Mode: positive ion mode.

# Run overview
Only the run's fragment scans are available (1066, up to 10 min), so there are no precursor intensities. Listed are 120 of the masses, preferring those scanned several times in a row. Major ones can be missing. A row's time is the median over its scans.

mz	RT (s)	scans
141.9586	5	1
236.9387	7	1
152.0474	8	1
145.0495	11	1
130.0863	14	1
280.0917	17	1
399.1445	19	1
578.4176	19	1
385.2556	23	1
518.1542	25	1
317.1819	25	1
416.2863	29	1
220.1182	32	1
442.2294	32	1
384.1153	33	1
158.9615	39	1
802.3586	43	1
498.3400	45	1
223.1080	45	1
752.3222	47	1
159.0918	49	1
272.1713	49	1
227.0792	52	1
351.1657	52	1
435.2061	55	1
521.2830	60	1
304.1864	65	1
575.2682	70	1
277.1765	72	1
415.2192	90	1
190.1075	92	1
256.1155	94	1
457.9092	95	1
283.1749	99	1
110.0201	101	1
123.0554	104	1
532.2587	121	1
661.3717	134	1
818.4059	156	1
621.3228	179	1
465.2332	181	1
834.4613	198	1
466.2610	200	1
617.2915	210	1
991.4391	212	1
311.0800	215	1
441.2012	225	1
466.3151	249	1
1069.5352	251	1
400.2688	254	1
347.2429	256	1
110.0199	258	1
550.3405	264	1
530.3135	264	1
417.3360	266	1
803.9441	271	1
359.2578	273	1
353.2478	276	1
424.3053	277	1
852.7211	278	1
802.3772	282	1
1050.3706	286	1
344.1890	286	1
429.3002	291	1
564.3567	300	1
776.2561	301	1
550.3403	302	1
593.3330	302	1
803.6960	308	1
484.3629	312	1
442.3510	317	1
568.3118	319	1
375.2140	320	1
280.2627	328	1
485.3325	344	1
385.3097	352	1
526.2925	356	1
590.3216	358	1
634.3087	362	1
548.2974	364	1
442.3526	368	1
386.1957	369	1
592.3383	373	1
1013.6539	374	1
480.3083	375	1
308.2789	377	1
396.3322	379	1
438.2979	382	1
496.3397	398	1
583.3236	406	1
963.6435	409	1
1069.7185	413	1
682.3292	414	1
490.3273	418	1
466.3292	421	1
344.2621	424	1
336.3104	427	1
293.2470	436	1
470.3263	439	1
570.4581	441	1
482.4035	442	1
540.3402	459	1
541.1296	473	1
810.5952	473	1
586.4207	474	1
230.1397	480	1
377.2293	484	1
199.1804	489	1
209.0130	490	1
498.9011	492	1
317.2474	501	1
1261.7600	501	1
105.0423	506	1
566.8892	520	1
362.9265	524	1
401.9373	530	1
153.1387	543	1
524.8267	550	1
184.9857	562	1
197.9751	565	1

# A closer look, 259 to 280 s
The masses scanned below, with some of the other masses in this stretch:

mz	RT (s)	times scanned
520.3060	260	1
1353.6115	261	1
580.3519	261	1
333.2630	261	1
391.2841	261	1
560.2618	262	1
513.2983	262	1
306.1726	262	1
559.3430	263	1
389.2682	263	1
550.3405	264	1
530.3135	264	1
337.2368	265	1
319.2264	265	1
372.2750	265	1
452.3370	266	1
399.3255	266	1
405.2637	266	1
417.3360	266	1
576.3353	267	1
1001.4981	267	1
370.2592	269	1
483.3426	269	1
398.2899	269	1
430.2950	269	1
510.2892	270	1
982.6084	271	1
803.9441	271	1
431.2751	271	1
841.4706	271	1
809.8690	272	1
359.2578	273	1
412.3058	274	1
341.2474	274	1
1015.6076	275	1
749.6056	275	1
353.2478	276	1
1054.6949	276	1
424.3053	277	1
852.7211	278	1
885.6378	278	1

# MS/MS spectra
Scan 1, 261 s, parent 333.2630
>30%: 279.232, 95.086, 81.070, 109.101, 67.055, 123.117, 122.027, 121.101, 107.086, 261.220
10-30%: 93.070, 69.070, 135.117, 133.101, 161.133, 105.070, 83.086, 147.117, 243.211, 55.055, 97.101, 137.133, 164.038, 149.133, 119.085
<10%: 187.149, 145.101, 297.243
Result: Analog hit: 13,14-dihydro Prostaglandin F1-alpha | CCCCCC(O)CCC1C(O)CC(O)C1CCCCCCC(=O)O | [M+H]+ | delta -26.0157 | -C2H2. 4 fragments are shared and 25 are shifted. That gives C18H36O5 ([M+H]+). Probably C2H2 fewer; the site is not known. Treat the relationship as a lead only.
Annotated peaks:
m/z 55.055 C4H7+
m/z 67.055 C5H7+
m/z 69.070 C5H9+
m/z 81.070 C6H9+
m/z 83.086 C6H11+
m/z 93.070 C7H9+
m/z 95.086 C7H11+
m/z 97.101 C7H13+
m/z 105.070 C8H9+
m/z 107.086 C8H11+
m/z 109.101 C8H13+
m/z 119.085 C9H11+
m/z 121.101 C9H13+
m/z 123.117 C9H15+
m/z 133.101 C10H13+
m/z 135.117 C10H15+
m/z 137.133 C10H17+
m/z 145.101 C11H13+
m/z 147.117 C11H15+
m/z 149.133 C11H17+
m/z 161.133 C12H17+
m/z 243.211 C18H27+
m/z 279.232 C18H31O2+ (loss of 3 H2O)
m/z 297.243 C18H33O3+ (loss of 2 H2O)

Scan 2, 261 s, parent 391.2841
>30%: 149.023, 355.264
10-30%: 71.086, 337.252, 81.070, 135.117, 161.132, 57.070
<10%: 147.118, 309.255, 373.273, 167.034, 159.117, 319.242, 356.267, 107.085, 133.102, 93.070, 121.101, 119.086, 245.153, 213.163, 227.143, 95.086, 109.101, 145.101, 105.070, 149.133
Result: The ion is C24H39O4+. Estimated probability 1.00.
Annotated peaks:
m/z 57.070 C4H9+
m/z 71.086 C5H11+
m/z 81.070 C6H9+
m/z 107.085 C8H11+
m/z 133.102 C10H13+
m/z 135.117 C10H15+
m/z 147.118 C11H15+
m/z 149.023 C8H5O3+
m/z 159.117 C12H15+
m/z 161.132 C12H17+
m/z 167.034 C8H7O4+
m/z 319.242 C24H31+
m/z 337.252 C24H33O+ (loss of 3 H2O)
m/z 355.264 C24H35O2+ (loss of 2 H2O)
m/z 373.273 C24H37O3+ (loss of H2O)

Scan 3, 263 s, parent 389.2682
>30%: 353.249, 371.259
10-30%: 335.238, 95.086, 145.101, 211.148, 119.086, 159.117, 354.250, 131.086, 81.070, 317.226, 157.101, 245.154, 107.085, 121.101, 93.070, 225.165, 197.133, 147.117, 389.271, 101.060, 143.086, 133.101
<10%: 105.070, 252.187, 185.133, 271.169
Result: The ion is C24H37O4+. Estimated probability 1.00.
Annotated peaks:
m/z 81.070 C6H9+
m/z 93.070 C7H9+
m/z 95.086 C7H11+
m/z 101.060 C5H9O2+
m/z 105.070 C8H9+
m/z 107.085 C8H11+
m/z 119.086 C9H11+
m/z 121.101 C9H13+
m/z 131.086 C10H11+
m/z 133.101 C10H13+
m/z 143.086 C11H11+
m/z 145.101 C11H13+
m/z 147.117 C11H15+
m/z 157.101 C12H13+
m/z 159.117 C12H15+
m/z 185.133 C14H17+
m/z 197.133 C15H17+
m/z 211.148 C16H19+
m/z 225.165 C17H21+
m/z 245.154 C16H21O2+
m/z 271.169 C18H23O2+
m/z 317.226 C24H29+
m/z 335.238 C24H31O+ (loss of 3 H2O)
m/z 353.249 C24H33O2+ (loss of 2 H2O)
m/z 371.259 C24H35O3+ (loss of H2O)
m/z 389.271 C24H37O4+ (precursor)

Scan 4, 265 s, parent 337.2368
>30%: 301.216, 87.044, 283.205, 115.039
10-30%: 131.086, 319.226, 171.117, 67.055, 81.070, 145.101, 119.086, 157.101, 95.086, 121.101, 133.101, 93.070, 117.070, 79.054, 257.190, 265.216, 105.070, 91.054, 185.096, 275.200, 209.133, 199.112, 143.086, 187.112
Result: The ion is C20H33O4+. Estimated probability 1.00.
Annotated peaks:
m/z 67.055 C5H7+
m/z 79.054 C6H7+
m/z 81.070 C6H9+
m/z 87.044 C4H7O2+
m/z 91.054 C7H7+
m/z 93.070 C7H9+
m/z 95.086 C7H11+
m/z 105.070 C8H9+
m/z 115.039 C5H7O3+
m/z 117.070 C9H9+
m/z 119.086 C9H11+
m/z 121.101 C9H13+
m/z 131.086 C10H11+
m/z 133.101 C10H13+
m/z 143.086 C11H11+
m/z 145.101 C11H13+
m/z 157.101 C12H13+
m/z 171.117 C13H15+
m/z 185.096 C13H13O+
m/z 257.190 C18H25O+
m/z 265.216 C17H29O2+ (loss of C3H4O2)
m/z 275.200 C18H27O2+ (loss of C2H6O2)
m/z 283.205 C20H27O+ (loss of 3 H2O)
m/z 301.216 C20H29O2+ (loss of 2 H2O)
m/z 319.226 C20H31O3+ (loss of H2O)

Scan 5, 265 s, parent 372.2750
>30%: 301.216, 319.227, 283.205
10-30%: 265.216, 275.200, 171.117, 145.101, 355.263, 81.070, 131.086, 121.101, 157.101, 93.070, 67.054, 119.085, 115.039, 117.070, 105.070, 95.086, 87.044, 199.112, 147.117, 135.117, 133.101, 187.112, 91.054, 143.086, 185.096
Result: C20H34O5, seen as [M+NH4]+. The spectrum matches dinoprost, CCCCCC(O)C=CC1C(O)CC(O)C1CC=CCCCC(=O)O (MSI level 2).
Annotated peaks:
m/z 67.054 C5H7+
m/z 81.070 C6H9+
m/z 91.054 C7H7+
m/z 93.070 C7H9+
m/z 95.086 C7H11+
m/z 105.070 C8H9+
m/z 117.070 C9H9+
m/z 119.085 C9H11+
m/z 121.101 C9H13+
m/z 131.086 C10H11+
m/z 133.101 C10H13+
m/z 143.086 C11H11+
m/z 145.101 C11H13+
m/z 157.101 C12H13+
m/z 171.117 C13H15+
m/z 185.096 C13H13O+
m/z 187.112 C13H15O+
m/z 199.112 C14H15O+
m/z 265.216 C17H29O2+
m/z 275.200 C18H27O2+
m/z 283.205 C20H27O+
m/z 301.216 C20H29O2+
m/z 319.227 C20H31O3+ (loss of 2 H2O + NH3)

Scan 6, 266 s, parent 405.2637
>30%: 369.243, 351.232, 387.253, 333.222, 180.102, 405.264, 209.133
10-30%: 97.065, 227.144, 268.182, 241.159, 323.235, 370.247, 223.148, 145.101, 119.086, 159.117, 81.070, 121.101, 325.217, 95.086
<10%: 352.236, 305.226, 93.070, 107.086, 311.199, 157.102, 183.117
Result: Ion C24H37O5+, likely [M+H]+ of C24H36O5; structure open. Estimated probability 0.82. Likely class: Steroids and steroid derivatives.
Annotated peaks:
m/z 81.070 C6H9+
m/z 93.070 C7H9+
m/z 95.086 C7H11+
m/z 97.065 C6H9O+
m/z 107.086 C8H11+
m/z 119.086 C9H11+
m/z 121.101 C9H13+
m/z 145.101 C11H13+
m/z 157.102 C12H13+
m/z 159.117 C12H15+
m/z 183.117 C14H15+
m/z 209.133 C16H17+
m/z 227.144 C16H19O+
m/z 241.159 C17H21O+
m/z 268.182 C19H24O+•
m/z 305.226 C23H29+
m/z 325.217 C22H29O2+
m/z 333.222 C24H29O+
m/z 351.232 C24H31O2+ (loss of 3 H2O)
m/z 369.243 C24H33O3+ (loss of 2 H2O)
m/z 387.253 C24H35O4+ (loss of H2O)
m/z 405.264 C24H37O5+ (precursor)
Possible structures for C24H36O5 [M+H]+ (probability):
0.15 12alpha-hydroxy-3,7-diketocholanic acid, CC(CCC(=O)O)C1CCC2C3C(=O)CC4CC(=O)CCC4(C)C3CC(O)C12C
0.09 3alpha,12alpha-Dihydroxy-6-oxo-5beta-chol-7-en-24-oic Acid, CC(CCC(=O)O)C1CCC2C3=CC(=O)C4CC(O)CCC4(C)C3CC(O)C21C
0.04 6,7-diketolithocholic acid, CC(CCC(=O)O)C1CCC2C3C(=O)C(=O)C4CC(O)CCC4(C)C3CCC12C
0.04 3alpha-Hydroxy-1,7-dioxo-5beta-cholan-24-oic Acid, CC(CCC(=O)O)C1CCC2C3C(=O)CC4CC(O)CC(=O)C4(C)C3CCC12C
0.03 2beta,3beta-Dihydroxy-6-oxo-5alpha-chol-7-en-24-oic acid, CC(CCC(=O)O)C1CCC2C3=CC(=O)C4CC(O)C(O)CC4(C)C3CCC21C
0.65 not listed

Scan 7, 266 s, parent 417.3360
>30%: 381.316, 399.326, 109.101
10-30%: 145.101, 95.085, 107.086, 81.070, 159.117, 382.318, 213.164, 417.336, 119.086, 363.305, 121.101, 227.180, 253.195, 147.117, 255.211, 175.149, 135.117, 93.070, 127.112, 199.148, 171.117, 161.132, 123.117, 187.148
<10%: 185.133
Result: The ion is C27H45O3+. Estimated probability 1.00.
Annotated peaks:
m/z 81.070 C6H9+
m/z 93.070 C7H9+
m/z 95.085 C7H11+
m/z 107.086 C8H11+
m/z 109.101 C8H13+
m/z 119.086 C9H11+
m/z 121.101 C9H13+
m/z 123.117 C9H15+
m/z 127.112 C8H15O+
m/z 135.117 C10H15+
m/z 145.101 C11H13+
m/z 147.117 C11H15+
m/z 159.117 C12H15+
m/z 161.132 C12H17+
m/z 171.117 C13H15+
m/z 175.149 C13H19+
m/z 185.133 C14H17+
m/z 187.148 C14H19+
m/z 199.148 C15H19+
m/z 213.164 C16H21+
m/z 227.180 C17H23+
m/z 255.211 C19H27+
m/z 363.305 C27H39+ (loss of 3 H2O)
m/z 381.316 C27H41O+ (loss of 2 H2O)
m/z 399.326 C27H43O2+ (loss of H2O)
m/z 417.336 C27H45O3+ (precursor)

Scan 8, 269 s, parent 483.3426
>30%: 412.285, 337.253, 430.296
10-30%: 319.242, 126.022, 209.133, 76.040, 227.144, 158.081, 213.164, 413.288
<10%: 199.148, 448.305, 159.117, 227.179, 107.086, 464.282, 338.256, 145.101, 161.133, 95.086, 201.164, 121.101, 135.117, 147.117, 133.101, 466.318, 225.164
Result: Formula C26H43NO6, ion [M+NH4]+. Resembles glycocholic acid (CC(CCC(=O)NCC(=O)O)C1CCC2C3C(O)CC4CC(O)CCC4(C)C3CC(O)C12C) but not peak for peak; possibly an isomer.
Annotated peaks:
m/z 76.040 C2H6NO2+
m/z 95.086 C7H11+
m/z 107.086 C8H11+
m/z 121.101 C9H13+
m/z 133.101 C10H13+
m/z 145.101 C11H13+
m/z 147.117 C11H15+
m/z 158.081 C7H12NO3+
m/z 159.117 C12H15+
m/z 161.133 C12H17+
m/z 199.148 C15H19+
m/z 201.164 C15H21+
m/z 209.133 C16H17+
m/z 213.164 C16H21+
m/z 225.164 C17H21+
m/z 227.144 C16H19O+
m/z 227.179 C17H23+
m/z 319.242 C24H31+
m/z 337.253 C24H33O+
m/z 412.285 C26H38NO3+
m/z 430.296 C26H40NO4+ (loss of 2 H2O + NH3)

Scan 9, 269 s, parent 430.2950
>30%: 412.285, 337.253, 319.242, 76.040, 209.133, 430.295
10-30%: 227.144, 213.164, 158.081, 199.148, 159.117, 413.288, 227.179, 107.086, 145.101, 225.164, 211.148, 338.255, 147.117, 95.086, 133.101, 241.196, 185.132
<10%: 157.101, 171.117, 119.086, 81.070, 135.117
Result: Elutes with scan 8, and the two masses fit one molecule, C26H43NO6, as [M+NH4]+ there and [M+H-2H2O]+ here. So this ion is probably C26H40NO4+.
Annotated peaks:
m/z 76.040 C2H6NO2+
m/z 81.070 C6H9+
m/z 95.086 C7H11+
m/z 107.086 C8H11+
m/z 119.086 C9H11+
m/z 133.101 C10H13+
m/z 135.117 C10H15+
m/z 145.101 C11H13+
m/z 147.117 C11H15+
m/z 157.101 C12H13+
m/z 158.081 C7H12NO3+
m/z 159.117 C12H15+
m/z 171.117 C13H15+
m/z 185.132 C14H17+
m/z 199.148 C15H19+
m/z 209.133 C16H17+
m/z 211.148 C16H19+
m/z 213.164 C16H21+
m/z 225.164 C17H21+
m/z 227.144 C16H19O+
m/z 227.179 C17H23+
m/z 241.196 C18H25+
m/z 319.242 C24H31+
m/z 337.253 C24H33O+ (loss of C2H7NO3)
m/z 412.285 C26H38NO3+ (loss of H2O)
m/z 430.295 C26H40NO4+ (precursor)

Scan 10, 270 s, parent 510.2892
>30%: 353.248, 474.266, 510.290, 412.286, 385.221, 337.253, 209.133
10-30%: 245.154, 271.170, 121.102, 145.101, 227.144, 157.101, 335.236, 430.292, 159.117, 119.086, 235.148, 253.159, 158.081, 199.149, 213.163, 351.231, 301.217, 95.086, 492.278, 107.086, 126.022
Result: Precursor loses H2O to 492.278. Candidate ion formulas, none certain: C27H44NO6S+ 0.69. If C27H44NO6S+: assigned product ions: 492.278 C27H42NO5S+, 474.266 C27H40NO4S+, 412.286 C26H38NO3+, 385.221 C24H33O2S+, 353.248 C24H33O2+, 351.231 C24H31O2+, 337.253 C24H33O+, 335.236 C24H31O+, 301.217 C20H29O2+, 271.170 C18H23O2+, 253.159 C18H21O+, 245.154 C16H21O2+, 235.148 C18H19+, 227.144 C16H19O+, 213.163 C16H21+, 209.133 C16H17+, 199.149 C15H19+, 159.117 C12H15+, 158.081 C7H12NO3+, 157.101 C12H13+, 145.101 C11H13+, 126.022 C2H8NO3S+, 121.102 C9H13+, 119.086 C9H11+, 107.086 C8H11+, 95.086 C7H11+.

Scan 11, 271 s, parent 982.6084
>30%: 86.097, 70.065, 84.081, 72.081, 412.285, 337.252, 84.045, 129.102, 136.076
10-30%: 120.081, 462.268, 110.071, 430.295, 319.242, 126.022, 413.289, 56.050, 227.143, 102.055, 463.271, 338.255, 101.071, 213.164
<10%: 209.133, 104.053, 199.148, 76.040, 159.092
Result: Small ions: 159.092 C10H11N2+, 136.076 C8H10NO+, 129.102 C6H13N2O+, 120.081 C8H10N+, 110.071 C5H8N3+, 102.055 C4H8NO2+, 101.071 C4H9N2O+, 86.097 C5H12N+, 84.081 C5H10N+, 84.045 C4H6NO+, 76.040 C2H6NO2+, 72.081 C4H10N+, 70.065 C4H8N+, 56.050 C3H6N+. Commonly read as 136.076 (tyrosine immonium), 120.081 (phenylalanine immonium), 110.071 (histidine immonium), though other structures fit.

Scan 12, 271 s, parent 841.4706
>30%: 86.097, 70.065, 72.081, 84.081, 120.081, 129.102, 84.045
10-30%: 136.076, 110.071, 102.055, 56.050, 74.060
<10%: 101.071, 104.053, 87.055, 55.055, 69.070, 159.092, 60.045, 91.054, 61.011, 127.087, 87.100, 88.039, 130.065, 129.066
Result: Small ions: 159.092 C10H11N2+, 136.076 C8H10NO+, 129.102 C6H13N2O+, 120.081 C8H10N+, 110.071 C5H8N3+, 102.055 C4H8NO2+, 101.071 C4H9N2O+, 91.054 C7H7+, 87.055 C3H7N2O+, 86.097 C5H12N+, 84.081 C5H10N+, 84.045 C4H6NO+, 74.060 C3H8NO+, 72.081 C4H10N+, 70.065 C4H8N+, 69.070 C5H9+, 60.045 C2H6NO+, 56.050 C3H6N+, 55.055 C4H7+. Commonly read as 136.076 (tyrosine immonium), 120.081 (phenylalanine immonium), 110.071 (histidine immonium), though other structures fit.

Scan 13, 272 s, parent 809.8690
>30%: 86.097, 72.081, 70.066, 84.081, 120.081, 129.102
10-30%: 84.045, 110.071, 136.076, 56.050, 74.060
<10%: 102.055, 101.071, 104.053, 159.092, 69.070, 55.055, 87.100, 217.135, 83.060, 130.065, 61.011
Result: Small ions: 159.092 C10H11N2+, 136.076 C8H10NO+, 129.102 C6H13N2O+, 120.081 C8H10N+, 110.071 C5H8N3+, 102.055 C4H8NO2+, 101.071 C4H9N2O+, 86.097 C5H12N+, 84.081 C5H10N+, 84.045 C4H6NO+, 74.060 C3H8NO+, 72.081 C4H10N+, 70.066 C4H8N+, 69.070 C5H9+, 56.050 C3H6N+, 55.055 C4H7+. Commonly read as 136.076 (tyrosine immonium), 120.081 (phenylalanine immonium), 110.071 (histidine immonium), though other structures fit.

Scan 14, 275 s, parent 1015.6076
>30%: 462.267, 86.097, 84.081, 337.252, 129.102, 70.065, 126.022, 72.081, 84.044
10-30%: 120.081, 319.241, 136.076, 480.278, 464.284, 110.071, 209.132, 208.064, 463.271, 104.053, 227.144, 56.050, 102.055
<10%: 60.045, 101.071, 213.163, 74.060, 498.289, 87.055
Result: Small ions: 136.076 C8H10NO+, 129.102 C6H13N2O+, 120.081 C8H10N+, 110.071 C5H8N3+, 102.055 C4H8NO2+, 101.071 C4H9N2O+, 87.055 C3H7N2O+, 86.097 C5H12N+, 84.081 C5H10N+, 84.044 C4H6NO+, 74.060 C3H8NO+, 72.081 C4H10N+, 70.065 C4H8N+, 60.045 C2H6NO+, 56.050 C3H6N+. Commonly read as 136.076 (tyrosine immonium), 120.081 (phenylalanine immonium), 110.071 (histidine immonium), though other structures fit.

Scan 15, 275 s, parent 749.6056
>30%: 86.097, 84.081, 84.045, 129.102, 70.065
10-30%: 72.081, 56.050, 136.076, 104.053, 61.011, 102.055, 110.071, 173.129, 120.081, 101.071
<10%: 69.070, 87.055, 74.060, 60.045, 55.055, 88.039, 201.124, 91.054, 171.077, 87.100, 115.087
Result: Small ions: 173.129 C8H17N2O2+, 136.076 C8H10NO+, 129.102 C6H13N2O+, 120.081 C8H10N+, 110.071 C5H8N3+, 102.055 C4H8NO2+, 101.071 C4H9N2O+, 87.055 C3H7N2O+, 86.097 C5H12N+, 84.081 C5H10N+, 84.045 C4H6NO+, 74.060 C3H8NO+, 72.081 C4H10N+, 70.065 C4H8N+, 69.070 C5H9+, 60.045 C2H6NO+, 56.050 C3H6N+. Commonly read as 136.076 (tyrosine immonium), 86.097 (leucine or isoleucine immonium), 84.081 (lysine or pipecolate immonium), though other structures fit.

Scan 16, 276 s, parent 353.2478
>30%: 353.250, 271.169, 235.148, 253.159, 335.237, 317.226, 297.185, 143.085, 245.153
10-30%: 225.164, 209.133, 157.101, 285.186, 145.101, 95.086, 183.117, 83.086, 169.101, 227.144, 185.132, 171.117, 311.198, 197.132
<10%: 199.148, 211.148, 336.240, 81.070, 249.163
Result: The ion is C24H33O2+. Estimated probability 0.99.
Annotated peaks:
m/z 81.070 C6H9+
m/z 83.086 C6H11+
m/z 95.086 C7H11+
m/z 143.085 C11H11+
m/z 145.101 C11H13+
m/z 157.101 C12H13+
m/z 169.101 C13H13+
m/z 171.117 C13H15+
m/z 183.117 C14H15+
m/z 185.132 C14H17+
m/z 197.132 C15H17+
m/z 199.148 C15H19+
m/z 209.133 C16H17+
m/z 211.148 C16H19+
m/z 225.164 C17H21+
m/z 235.148 C18H19+
m/z 245.153 C16H21O2+
m/z 249.163 C19H21+
m/z 253.159 C18H21O+
m/z 271.169 C18H23O2+ (loss of C6H10)
m/z 285.186 C19H25O2+ (loss of C5H8)
m/z 297.185 C20H25O2+ (loss of C4H8)
m/z 317.226 C24H29+ (loss of 2 H2O)
m/z 335.237 C24H31O+ (loss of H2O)
m/z 353.250 C24H33O2+ (precursor)

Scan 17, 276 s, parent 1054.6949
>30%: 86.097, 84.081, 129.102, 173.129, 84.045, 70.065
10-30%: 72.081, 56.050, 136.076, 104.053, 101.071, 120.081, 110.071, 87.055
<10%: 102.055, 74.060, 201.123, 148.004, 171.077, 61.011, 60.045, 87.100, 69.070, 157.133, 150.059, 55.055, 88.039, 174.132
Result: Small ions: 173.129 C8H17N2O2+, 171.077 C7H11N2O3+, 136.076 C8H10NO+, 129.102 C6H13N2O+, 120.081 C8H10N+, 110.071 C5H8N3+, 102.055 C4H8NO2+, 101.071 C4H9N2O+, 87.055 C3H7N2O+, 86.097 C5H12N+, 84.081 C5H10N+, 84.045 C4H6NO+, 74.060 C3H8NO+, 72.081 C4H10N+, 70.065 C4H8N+, 69.070 C5H9+, 60.045 C2H6NO+, 56.050 C3H6N+. Commonly read as 136.076 (tyrosine immonium), 120.081 (phenylalanine immonium), 86.097 (leucine or isoleucine immonium), though other structures fit.

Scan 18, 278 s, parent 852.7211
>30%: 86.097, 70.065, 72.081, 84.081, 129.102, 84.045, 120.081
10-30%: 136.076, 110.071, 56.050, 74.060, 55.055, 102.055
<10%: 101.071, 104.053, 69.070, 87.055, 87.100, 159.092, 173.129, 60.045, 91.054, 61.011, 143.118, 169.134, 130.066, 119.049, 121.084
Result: Small ions: 173.129 C8H17N2O2+, 159.092 C10H11N2+, 136.076 C8H10NO+, 129.102 C6H13N2O+, 120.081 C8H10N+, 110.071 C5H8N3+, 102.055 C4H8NO2+, 101.071 C4H9N2O+, 87.055 C3H7N2O+, 86.097 C5H12N+, 84.081 C5H10N+, 84.045 C4H6NO+, 74.060 C3H8NO+, 72.081 C4H10N+, 70.065 C4H8N+, 69.070 C5H9+, 56.050 C3H6N+, 55.055 C4H7+. Commonly read as 136.076 (tyrosine immonium), 120.081 (phenylalanine immonium), 110.071 (histidine immonium), though other structures fit.

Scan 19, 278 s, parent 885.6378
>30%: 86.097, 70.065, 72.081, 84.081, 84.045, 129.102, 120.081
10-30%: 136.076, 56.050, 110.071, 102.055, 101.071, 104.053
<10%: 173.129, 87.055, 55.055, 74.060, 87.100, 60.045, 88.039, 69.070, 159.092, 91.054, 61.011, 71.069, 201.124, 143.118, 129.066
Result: Small ions: 173.129 C8H17N2O2+, 136.076 C8H10NO+, 129.102 C6H13N2O+, 120.081 C8H10N+, 110.071 C5H8N3+, 102.055 C4H8NO2+, 101.071 C4H9N2O+, 87.055 C3H7N2O+, 86.097 C5H12N+, 84.081 C5H10N+, 84.045 C4H6NO+, 74.060 C3H8NO+, 72.081 C4H10N+, 70.065 C4H8N+, 56.050 C3H6N+, 55.055 C4H7+. Commonly read as 136.076 (tyrosine immonium), 120.081 (phenylalanine immonium), 110.071 (histidine immonium), though other structures fit.

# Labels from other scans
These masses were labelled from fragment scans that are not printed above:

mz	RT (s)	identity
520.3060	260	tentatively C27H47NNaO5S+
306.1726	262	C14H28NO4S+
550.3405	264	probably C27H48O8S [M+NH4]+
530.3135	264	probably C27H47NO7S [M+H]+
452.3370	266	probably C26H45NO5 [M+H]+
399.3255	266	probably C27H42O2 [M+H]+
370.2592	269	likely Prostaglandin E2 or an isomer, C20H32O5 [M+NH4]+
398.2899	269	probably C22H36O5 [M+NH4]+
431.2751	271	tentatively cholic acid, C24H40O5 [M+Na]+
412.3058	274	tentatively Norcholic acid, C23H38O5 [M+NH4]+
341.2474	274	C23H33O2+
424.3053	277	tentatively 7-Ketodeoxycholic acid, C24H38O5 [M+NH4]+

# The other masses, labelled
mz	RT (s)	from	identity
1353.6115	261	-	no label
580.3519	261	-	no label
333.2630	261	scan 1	probably C18H36O5 [M+H]+
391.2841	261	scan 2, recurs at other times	C24H39O4+ (perhaps background, or a peak's tail)
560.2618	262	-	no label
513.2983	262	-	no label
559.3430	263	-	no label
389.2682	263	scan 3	C24H37O4+
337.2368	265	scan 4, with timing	probably [M+H-H2O]+ of the molecule that gives 372.2750 (putatively dinoprost)
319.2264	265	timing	probably [M+H-2H2O]+ of the molecule that gives 372.2750 (putatively dinoprost)
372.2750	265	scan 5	putatively dinoprost, C20H34O5 [M+NH4]+
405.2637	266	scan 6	probably C24H36O5 [M+H]+
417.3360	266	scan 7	C27H45O3+
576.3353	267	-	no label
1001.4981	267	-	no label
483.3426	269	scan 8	tentatively glycocholic acid or an isomer, C26H43NO6 [M+NH4]+
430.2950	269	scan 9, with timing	probably [M+H-2H2O]+ of the molecule that gives 483.3426 (tentatively glycocholic acid or an isomer)
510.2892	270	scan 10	no label
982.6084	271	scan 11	no label
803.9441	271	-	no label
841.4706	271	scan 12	no label
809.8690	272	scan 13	no label
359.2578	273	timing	probably [M+H-2H2O]+ of the molecule that gives 412.3058 (tentatively Norcholic acid)
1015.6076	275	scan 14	no label
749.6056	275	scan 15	no label
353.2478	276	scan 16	C24H33O2+
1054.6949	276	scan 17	no label
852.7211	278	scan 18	no label
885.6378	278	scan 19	no label

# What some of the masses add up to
- At 265 s, 3 masses probably come from one molecule, putatively dinoprost (C20H34O5): 372.2750 [M+NH4]+, 337.2368 [M+H-H2O]+ and 319.2264 [M+H-2H2O]+.
- At 269 s, 2 masses probably come from one molecule, tentatively glycocholic acid or an isomer (C26H43NO6): 483.3426 [M+NH4]+ and 430.2950 [M+H-2H2O]+.
- At 274 s, 2 masses probably come from one molecule, tentatively Norcholic acid (C23H38O5): 412.3058 [M+NH4]+ and 359.2578 [M+H-2H2O]+.